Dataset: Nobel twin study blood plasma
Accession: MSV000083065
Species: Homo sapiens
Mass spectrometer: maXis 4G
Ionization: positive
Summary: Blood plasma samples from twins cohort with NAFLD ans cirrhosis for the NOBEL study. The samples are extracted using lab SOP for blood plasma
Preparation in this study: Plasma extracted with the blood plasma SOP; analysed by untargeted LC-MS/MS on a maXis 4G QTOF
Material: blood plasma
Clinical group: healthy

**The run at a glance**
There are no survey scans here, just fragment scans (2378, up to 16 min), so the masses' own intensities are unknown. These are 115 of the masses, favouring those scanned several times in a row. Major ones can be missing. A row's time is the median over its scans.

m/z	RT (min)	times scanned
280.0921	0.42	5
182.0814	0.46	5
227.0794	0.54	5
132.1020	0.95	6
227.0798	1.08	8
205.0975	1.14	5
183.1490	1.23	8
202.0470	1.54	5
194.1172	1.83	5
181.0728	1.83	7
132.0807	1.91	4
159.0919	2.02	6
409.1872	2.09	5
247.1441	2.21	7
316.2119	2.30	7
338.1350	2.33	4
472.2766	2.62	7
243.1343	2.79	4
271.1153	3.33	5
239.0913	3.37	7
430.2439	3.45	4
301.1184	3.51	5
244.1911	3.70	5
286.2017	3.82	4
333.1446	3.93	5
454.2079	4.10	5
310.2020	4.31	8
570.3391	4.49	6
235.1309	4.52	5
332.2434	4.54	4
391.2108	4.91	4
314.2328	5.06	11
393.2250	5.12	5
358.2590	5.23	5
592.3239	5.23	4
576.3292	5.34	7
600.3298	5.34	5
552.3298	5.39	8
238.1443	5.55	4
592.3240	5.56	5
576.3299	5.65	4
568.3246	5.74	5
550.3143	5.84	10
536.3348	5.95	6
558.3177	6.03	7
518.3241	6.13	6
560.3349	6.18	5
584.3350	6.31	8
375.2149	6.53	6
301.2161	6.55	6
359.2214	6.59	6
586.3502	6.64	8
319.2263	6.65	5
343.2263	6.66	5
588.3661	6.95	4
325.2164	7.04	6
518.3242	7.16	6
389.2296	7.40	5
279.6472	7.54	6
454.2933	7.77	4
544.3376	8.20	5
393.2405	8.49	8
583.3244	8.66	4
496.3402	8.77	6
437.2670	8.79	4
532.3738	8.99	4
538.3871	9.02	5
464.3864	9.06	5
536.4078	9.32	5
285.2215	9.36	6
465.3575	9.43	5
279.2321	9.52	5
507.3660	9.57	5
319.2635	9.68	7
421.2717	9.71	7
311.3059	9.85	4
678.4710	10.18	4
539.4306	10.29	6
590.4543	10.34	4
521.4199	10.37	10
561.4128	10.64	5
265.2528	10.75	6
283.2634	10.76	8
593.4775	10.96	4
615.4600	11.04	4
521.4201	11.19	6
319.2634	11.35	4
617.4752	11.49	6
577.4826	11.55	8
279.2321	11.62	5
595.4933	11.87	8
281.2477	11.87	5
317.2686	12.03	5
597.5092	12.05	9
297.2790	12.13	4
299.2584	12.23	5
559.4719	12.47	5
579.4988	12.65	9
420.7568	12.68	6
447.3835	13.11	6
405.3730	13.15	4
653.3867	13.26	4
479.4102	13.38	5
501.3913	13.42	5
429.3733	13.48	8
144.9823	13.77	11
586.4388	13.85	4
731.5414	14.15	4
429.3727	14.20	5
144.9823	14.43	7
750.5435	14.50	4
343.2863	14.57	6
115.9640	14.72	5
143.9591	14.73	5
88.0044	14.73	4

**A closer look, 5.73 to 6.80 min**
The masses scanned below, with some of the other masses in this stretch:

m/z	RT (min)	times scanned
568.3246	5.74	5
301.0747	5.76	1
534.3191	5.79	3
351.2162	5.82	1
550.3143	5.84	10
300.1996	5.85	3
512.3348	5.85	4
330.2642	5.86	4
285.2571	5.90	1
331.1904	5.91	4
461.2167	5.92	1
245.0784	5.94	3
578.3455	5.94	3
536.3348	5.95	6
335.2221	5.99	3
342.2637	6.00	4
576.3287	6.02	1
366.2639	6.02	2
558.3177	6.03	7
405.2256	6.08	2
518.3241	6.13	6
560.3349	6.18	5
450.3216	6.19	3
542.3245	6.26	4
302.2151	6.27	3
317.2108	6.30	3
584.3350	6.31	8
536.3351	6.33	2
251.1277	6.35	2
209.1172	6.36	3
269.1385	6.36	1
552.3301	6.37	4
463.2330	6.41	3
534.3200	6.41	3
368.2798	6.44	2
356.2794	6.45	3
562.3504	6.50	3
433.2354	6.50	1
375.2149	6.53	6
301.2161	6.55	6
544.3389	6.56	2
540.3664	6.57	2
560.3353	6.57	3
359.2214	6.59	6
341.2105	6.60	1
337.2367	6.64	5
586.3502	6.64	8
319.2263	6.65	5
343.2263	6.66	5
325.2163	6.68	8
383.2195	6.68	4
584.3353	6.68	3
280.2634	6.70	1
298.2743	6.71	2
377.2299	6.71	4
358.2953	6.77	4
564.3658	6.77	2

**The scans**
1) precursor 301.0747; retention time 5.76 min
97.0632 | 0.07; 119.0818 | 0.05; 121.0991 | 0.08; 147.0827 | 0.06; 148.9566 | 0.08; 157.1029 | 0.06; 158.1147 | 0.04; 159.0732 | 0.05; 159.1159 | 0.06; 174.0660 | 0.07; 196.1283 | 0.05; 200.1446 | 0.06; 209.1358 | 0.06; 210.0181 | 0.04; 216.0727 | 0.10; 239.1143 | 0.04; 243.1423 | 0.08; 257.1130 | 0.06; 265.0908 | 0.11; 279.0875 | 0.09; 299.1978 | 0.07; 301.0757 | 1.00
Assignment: Best ion formula, uncertain: C18H15NaOP+. This ion alone may not settle the call.

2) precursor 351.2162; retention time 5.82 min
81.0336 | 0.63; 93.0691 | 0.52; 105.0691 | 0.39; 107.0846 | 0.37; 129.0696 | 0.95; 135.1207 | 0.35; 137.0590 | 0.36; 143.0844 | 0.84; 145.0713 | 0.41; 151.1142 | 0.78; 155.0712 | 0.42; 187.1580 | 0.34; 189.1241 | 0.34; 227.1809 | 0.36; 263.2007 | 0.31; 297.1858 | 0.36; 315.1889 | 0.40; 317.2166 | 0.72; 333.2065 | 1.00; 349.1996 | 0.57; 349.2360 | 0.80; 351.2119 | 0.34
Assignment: Best ion formula, uncertain: C20H31O5+. Much of the strong signal is not assigned to this ion.

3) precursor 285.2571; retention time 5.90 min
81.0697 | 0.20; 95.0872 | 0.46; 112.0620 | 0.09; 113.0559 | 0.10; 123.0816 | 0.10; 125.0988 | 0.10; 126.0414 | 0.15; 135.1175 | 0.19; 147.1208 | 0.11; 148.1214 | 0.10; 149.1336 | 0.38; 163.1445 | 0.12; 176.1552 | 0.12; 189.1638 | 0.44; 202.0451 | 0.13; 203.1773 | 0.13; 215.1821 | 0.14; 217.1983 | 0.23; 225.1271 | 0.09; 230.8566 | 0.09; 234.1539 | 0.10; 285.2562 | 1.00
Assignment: Composition C21H33+; not identified further. This scan alone may not settle the call.

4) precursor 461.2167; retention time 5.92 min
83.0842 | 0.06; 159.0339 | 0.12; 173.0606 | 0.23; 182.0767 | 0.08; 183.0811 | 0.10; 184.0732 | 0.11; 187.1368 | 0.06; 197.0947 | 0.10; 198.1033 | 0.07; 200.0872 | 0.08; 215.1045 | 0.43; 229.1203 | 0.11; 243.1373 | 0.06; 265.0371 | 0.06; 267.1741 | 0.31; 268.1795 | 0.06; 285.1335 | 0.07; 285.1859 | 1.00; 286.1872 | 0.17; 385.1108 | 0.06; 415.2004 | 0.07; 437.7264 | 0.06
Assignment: Composition C25H33O8+; not identified further. Estimated probability 0.91.
Peak assignments:
- 173.0606 = C11H9O2+
- 183.0811 = C13H11O+
- 243.1373 = C16H19O2+
- 267.1741 = C19H23O+
- 285.1335 = C14H21O6+
- 285.1859 = C19H25O2+

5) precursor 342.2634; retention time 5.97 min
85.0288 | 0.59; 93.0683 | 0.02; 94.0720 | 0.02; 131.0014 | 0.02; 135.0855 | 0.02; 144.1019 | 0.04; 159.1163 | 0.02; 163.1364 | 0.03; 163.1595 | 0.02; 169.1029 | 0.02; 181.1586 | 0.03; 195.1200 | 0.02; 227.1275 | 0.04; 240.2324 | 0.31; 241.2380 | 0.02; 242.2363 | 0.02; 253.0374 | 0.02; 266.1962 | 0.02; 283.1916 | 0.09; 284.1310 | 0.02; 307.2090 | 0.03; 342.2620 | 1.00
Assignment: [M+H]+ of CAR 12:1, C19H35NO4 (rule-based lipid annotation). The chain is known only by its carbons and double bonds.
Peak assignments:
- 85.0288 = C4H5O2+
- 144.1019 = C7H14NO2+
- 181.1586 = C12H21O+
- 227.1275 = C12H19O4+
- 240.2324 = C15H30NO+
- 342.2620 = precursor

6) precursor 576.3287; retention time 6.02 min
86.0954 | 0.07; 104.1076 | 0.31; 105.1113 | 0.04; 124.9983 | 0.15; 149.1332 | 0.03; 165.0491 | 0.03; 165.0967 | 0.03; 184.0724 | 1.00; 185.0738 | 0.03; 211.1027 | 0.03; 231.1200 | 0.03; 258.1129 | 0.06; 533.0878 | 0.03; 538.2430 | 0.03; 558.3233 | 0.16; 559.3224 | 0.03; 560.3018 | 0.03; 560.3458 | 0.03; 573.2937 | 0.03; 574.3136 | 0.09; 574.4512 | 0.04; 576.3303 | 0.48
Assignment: Best ion formula, uncertain: C28H51NO9P+. Estimated probability 0.53.
Peak assignments:
- 104.1076 = C5H14NO+
- 258.1129 = C15H16NO3+
- 576.3303 = precursor

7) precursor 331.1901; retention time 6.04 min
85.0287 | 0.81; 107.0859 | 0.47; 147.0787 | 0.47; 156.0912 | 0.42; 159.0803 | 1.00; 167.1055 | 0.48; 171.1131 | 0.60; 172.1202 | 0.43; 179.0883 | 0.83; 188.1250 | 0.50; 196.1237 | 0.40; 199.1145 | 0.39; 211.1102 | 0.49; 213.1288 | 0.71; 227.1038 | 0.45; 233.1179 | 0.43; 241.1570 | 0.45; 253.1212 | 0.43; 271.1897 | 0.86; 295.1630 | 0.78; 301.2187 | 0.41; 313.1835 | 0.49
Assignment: Best ion formula, uncertain: C20H27O4+.

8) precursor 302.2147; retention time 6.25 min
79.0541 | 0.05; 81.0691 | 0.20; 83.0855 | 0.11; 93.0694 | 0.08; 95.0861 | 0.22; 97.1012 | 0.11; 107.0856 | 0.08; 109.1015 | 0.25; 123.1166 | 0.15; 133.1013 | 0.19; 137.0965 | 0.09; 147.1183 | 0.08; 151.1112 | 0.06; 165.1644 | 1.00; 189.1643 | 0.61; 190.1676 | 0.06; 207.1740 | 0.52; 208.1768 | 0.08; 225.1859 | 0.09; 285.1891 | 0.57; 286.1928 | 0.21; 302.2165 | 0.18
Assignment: Composition C16H32NO2S+; not identified further. Estimated probability 0.97. Likely class: Fatty Acyls.
Peak assignments:
- 79.0541 = C6H7+
- 81.0691 = C6H9+
- 83.0855 = C6H11+
- 93.0694 = C7H9+
- 95.0861 = C7H11+
- 97.1012 = C7H13+
- 107.0856 = C8H11+
- 109.1015 = C8H13+
- 123.1166 = C9H15+
- 133.1013 = C10H13+
- 137.0965 = C9H13O+
- 151.1112 = C10H15O+
- 165.1644 = C12H21+
- 189.1643 = C14H21+
- 207.1740 = C14H23O+
- 225.1859 = C14H25O2+ (loss of C2H7NS)
- 285.1891 = C16H29O2S+ (loss of NH3)
- 302.2165 = precursor

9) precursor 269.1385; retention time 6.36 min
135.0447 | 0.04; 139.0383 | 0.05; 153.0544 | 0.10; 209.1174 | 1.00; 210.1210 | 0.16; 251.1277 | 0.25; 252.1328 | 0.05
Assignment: Composition C14H21O5+; not identified further. Estimated probability 0.99.
Peak assignments:
- 135.0447 = C8H7O2+
- 139.0383 = C7H7O3+
- 153.0544 = C8H9O3+
- 209.1174 = C12H17O3+ (loss of C2H4O2)
- 251.1277 = C14H19O4+ (loss of H2O)

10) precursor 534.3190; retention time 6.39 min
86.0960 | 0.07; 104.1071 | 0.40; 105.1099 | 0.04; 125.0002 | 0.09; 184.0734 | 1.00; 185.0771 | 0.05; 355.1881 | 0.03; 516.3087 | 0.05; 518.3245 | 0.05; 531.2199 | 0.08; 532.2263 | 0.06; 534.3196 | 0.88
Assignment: Ion C26H49NO8P+, likely [M+H]+ of C26H48NO8P; structure open. Estimated probability 0.97. Likely class: Glycerophospholipids.
Peak assignments:
- 86.0960 = C5H12N+
- 104.1071 = C5H14NO+
- 125.0002 = C2H6O4P+
- 184.0734 = C5H15NO4P+
- 516.3087 = C26H47NO7P+ (loss of H2O)
- 534.3196 = precursor
Ranked candidates for C26H48NO8P [M+H]+:
- CCCc1oc(CCCCCCCCC(=O)OCC(O)COP(=O)([O-])OCC[N+](C)(C)C)c(C)c1C (in silico): 0.06
- CCCc1oc(CCCCCCCCC(=O)OC(CO)COP(=O)([O-])OCC[N+](C)(C)C)c(C)c1C (in silico): 0.04
- other: 0.90

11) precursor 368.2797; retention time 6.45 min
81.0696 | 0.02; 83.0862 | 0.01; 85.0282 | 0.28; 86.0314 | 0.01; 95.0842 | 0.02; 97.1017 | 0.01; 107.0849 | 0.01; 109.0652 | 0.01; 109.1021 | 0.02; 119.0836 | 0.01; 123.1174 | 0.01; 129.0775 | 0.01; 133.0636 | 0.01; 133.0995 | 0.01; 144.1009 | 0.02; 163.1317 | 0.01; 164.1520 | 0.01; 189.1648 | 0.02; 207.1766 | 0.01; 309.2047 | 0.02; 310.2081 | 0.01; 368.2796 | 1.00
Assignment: Fragments are those of a acylcarnitine. Mass fits CAR 14:2, C21H37NO4, as [M+H]+. Double-bond position and branching are not determined.
Peak assignments:
- 81.0696 = C6H9+
- 85.0282 = C4H5O2+
- 97.1017 = C7H13+
- 107.0849 = C8H11+
- 109.1021 = C8H13+
- 123.1174 = C9H15+
- 189.1648 = C14H21+
- 368.2796 = precursor

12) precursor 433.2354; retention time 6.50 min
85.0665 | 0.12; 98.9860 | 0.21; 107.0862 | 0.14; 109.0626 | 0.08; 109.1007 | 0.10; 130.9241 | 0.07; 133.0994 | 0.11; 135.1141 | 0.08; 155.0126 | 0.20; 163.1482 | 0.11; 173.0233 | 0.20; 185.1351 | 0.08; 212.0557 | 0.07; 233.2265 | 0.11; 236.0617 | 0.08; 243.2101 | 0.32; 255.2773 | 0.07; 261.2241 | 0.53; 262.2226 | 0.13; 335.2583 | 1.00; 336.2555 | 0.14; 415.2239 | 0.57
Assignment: Tentatively the lipid LPA 18:3 (C21H37O7P, [M+H]+). Estimated probability 0.58.
Peak assignments:
- 107.0862 = C8H11+
- 109.1007 = C8H13+
- 163.1482 = C12H19+
- 233.2265 = C17H29+
- 243.2101 = C18H27+
- 335.2583 = C21H35O3+ (loss of H3PO4)
- 415.2239 = C21H36O6P+ (loss of H2O)

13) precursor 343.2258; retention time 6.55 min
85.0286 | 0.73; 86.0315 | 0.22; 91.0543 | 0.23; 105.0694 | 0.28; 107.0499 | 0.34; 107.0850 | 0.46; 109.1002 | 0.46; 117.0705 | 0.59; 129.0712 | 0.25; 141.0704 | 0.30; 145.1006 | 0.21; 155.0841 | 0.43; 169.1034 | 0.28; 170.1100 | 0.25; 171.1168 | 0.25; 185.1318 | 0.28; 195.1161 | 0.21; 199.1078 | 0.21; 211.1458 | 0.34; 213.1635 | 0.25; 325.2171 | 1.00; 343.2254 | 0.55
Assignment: Best ion formula, uncertain: C22H31O3+. This scan alone may not settle the call. Estimated probability 0.89.
Peak assignments:
- 85.0286 = C4H5O2+
- 91.0543 = C7H7+
- 105.0694 = C8H9+
- 107.0499 = C7H7O+
- 107.0850 = C8H11+
- 117.0705 = C9H9+
- 141.0704 = C11H9+
- 145.1006 = C11H13+
- 170.1100 = C13H14+•
- 171.1168 = C13H15+
- 185.1318 = C14H17+
- 195.1161 = C15H15+
- 213.1635 = C16H21+
- 325.2171 = C22H29O2+ (loss of H2O)
- 343.2254 = precursor

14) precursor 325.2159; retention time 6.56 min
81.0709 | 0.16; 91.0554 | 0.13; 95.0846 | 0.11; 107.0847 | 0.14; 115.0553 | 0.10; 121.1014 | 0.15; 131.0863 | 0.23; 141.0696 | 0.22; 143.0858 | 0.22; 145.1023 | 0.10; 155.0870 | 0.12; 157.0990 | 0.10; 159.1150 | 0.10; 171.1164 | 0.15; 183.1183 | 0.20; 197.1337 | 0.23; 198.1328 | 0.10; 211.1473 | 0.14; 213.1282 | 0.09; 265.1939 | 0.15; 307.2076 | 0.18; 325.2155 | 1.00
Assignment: Composition C22H29O2+; not identified further.

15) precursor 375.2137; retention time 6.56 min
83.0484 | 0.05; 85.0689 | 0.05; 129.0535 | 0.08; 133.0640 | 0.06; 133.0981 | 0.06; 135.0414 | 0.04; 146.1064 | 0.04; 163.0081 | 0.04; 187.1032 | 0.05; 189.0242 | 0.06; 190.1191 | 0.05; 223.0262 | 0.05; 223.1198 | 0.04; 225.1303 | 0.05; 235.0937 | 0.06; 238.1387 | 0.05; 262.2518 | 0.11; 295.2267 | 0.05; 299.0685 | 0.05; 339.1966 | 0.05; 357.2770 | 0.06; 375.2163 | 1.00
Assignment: Best ion formula, uncertain: C20H32NaO5+. This scan alone may not settle the call.

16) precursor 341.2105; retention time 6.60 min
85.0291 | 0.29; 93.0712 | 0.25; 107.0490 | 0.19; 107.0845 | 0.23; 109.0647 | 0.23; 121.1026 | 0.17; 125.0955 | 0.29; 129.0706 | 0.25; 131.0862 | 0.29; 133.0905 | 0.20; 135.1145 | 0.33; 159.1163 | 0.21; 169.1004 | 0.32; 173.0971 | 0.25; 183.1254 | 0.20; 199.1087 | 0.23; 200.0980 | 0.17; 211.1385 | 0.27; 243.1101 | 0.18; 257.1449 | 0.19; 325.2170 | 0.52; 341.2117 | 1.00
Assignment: Best ion formula, uncertain: C22H29O3+. This scan alone may not settle the call.

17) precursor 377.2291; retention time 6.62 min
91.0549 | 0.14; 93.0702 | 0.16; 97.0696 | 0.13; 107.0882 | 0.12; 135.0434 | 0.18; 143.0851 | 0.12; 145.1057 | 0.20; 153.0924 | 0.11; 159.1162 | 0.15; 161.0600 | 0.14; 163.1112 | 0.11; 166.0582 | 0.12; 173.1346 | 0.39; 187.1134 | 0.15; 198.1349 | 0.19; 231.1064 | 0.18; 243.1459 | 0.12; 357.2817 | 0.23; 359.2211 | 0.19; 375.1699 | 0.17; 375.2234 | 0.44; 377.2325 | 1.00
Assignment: Low-mass fragments fit 143.0851 C11H11+, 93.0702 C7H9+.

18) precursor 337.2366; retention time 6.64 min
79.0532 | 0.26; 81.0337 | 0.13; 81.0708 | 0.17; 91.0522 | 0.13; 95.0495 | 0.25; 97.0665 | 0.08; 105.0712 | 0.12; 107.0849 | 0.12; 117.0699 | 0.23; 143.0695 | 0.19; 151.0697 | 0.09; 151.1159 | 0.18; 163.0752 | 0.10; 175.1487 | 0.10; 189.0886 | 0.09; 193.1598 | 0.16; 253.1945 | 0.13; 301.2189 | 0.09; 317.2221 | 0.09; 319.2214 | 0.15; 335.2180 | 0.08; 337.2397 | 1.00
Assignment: Low-mass fragments fit 117.0699 C9H9+, 95.0495 C6H7O+, 81.0337 C5H5O+.

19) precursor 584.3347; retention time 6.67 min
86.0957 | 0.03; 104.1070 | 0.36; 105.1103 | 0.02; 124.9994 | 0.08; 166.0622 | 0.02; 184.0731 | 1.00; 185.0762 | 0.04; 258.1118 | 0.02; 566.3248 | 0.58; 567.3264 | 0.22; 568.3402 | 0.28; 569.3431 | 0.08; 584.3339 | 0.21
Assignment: Ion C30H51NO8P+, likely [M+H]+ of C30H50NO8P; structure open. Estimated probability 0.94. Likely class: Glycerophospholipids.
Peak assignments:
- 104.1070 = C5H14NO+
- 124.9994 = C2H6O4P+
- 184.0731 = C5H15NO4P+
- 566.3248 = C30H49NO7P+ (loss of H2O)
- 584.3339 = precursor

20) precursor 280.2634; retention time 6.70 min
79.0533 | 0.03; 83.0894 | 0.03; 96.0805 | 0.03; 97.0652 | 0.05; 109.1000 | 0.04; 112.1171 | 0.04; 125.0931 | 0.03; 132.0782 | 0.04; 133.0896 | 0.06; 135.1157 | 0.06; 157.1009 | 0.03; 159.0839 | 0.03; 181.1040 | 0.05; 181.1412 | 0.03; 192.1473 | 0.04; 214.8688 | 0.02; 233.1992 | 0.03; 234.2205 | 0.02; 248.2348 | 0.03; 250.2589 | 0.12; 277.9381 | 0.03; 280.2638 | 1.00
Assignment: Best ion formula, uncertain: C18H34NO+. This scan alone may not settle the call.

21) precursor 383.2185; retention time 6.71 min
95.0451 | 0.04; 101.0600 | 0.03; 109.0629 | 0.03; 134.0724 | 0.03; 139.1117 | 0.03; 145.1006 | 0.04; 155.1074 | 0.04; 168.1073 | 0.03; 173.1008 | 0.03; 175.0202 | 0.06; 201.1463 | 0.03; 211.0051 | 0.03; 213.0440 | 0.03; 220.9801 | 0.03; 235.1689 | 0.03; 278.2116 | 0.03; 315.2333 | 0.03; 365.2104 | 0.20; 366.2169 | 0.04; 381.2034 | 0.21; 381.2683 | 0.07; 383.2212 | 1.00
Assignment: Best ion formula, uncertain: C22H32NaO4+. This scan alone may not settle the call.

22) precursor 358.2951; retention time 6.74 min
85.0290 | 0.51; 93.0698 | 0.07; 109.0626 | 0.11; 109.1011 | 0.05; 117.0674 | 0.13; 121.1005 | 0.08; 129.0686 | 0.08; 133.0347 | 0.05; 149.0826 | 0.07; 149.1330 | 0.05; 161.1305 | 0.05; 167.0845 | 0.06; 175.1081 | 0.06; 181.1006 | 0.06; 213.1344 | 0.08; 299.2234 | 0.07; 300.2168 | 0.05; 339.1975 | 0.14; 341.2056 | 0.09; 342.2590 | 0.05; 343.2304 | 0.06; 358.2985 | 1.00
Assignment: acylcarnitine; CAR 13:0; C20H39NO4; [M+H]+.
Peak assignments:
- 85.0290 = C4H5O2+
- 93.0698 = C7H9+
- 109.1011 = C8H13+
- 121.1005 = C9H13+
- 149.0826 = C9H11NO+•
- 149.1330 = C11H17+
- 300.2168 = C16H30NO4+ (loss of C4H10)
- 358.2985 = precursor

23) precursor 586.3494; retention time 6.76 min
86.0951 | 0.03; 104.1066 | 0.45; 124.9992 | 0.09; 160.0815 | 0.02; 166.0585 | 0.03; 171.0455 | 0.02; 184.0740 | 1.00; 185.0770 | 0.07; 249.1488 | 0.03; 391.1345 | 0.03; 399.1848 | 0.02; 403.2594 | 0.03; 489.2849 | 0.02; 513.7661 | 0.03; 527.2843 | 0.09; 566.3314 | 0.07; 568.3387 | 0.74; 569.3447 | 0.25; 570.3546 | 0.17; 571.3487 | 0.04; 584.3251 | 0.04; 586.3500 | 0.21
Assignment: Composition C28H54NNaO8P+; not identified further. Estimated probability 0.96. Likely class: Glycerophospholipids. This ion alone may not settle the call.
Peak assignments:
- 104.1066 = C5H14NO+
- 568.3387 = C28H52NNaO7P+ (loss of H2O)
- 586.3500 = precursor

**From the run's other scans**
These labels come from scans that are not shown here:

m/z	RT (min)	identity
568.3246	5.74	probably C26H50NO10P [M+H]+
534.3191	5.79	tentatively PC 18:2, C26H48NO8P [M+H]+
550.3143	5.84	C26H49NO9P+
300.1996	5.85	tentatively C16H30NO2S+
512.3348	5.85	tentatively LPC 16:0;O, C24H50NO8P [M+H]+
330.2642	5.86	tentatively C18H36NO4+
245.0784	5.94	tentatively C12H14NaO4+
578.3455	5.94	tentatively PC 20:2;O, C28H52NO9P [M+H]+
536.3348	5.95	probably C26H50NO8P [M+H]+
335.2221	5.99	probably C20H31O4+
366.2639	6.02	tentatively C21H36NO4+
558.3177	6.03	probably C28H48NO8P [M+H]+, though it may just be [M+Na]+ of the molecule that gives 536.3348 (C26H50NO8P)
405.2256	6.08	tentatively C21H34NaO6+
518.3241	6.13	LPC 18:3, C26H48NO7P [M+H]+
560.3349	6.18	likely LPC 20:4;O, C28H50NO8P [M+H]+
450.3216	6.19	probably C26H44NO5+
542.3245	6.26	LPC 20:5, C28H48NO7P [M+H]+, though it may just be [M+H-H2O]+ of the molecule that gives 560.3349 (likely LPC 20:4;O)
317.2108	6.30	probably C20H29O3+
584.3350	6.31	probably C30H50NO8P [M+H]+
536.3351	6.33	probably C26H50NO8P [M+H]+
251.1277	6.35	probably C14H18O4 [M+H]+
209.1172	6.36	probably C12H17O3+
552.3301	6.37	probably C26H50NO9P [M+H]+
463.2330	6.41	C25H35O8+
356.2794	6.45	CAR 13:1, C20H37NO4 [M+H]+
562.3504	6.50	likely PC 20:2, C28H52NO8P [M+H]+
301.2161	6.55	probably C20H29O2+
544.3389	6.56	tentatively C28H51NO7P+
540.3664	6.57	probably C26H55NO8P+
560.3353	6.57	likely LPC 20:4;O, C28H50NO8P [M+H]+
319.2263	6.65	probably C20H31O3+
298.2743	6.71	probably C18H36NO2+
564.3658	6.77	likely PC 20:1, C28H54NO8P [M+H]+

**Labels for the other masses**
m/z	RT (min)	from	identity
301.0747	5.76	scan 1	tentatively C18H15NaOP+
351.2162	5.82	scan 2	tentatively C20H31O5+ (the spectrum may be mixed)
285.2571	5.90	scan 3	probably C21H33+
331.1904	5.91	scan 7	tentatively C20H27O4+
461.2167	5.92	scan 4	C25H33O8+
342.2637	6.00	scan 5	CAR 12:1, C19H35NO4 [M+H]+
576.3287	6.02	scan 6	tentatively C28H51NO9P+
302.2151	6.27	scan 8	C16H32NO2S+
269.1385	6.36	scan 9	C14H21O5+
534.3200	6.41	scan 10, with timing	probably [M+H-H2O]+ of the molecule that gives 552.3301 (C26H50NO9P)
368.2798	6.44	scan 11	CAR 14:2, C21H37NO4 [M+H]+
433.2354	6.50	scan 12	tentatively LPA 18:3, C21H37O7P [M+H]+
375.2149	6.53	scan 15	tentatively C20H32NaO5+
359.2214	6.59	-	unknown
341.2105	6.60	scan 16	tentatively C22H29O3+
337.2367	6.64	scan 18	unknown
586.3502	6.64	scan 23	probably C28H54NNaO8P+
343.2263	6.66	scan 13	tentatively C22H31O3+
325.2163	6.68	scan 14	probably C22H29O2+
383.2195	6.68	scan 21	tentatively C22H32NaO4+
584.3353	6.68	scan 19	probably C30H50NO8P [M+H]+
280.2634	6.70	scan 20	tentatively C18H34NO+
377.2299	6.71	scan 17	unknown
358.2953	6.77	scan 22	CAR 13:0, C20H39NO4 [M+H]+

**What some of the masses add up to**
- At 6.37 min, 2 masses probably come from one molecule, C26H50NO9P: 552.3301 [M+H]+ and 534.3200 [M+H-H2O]+.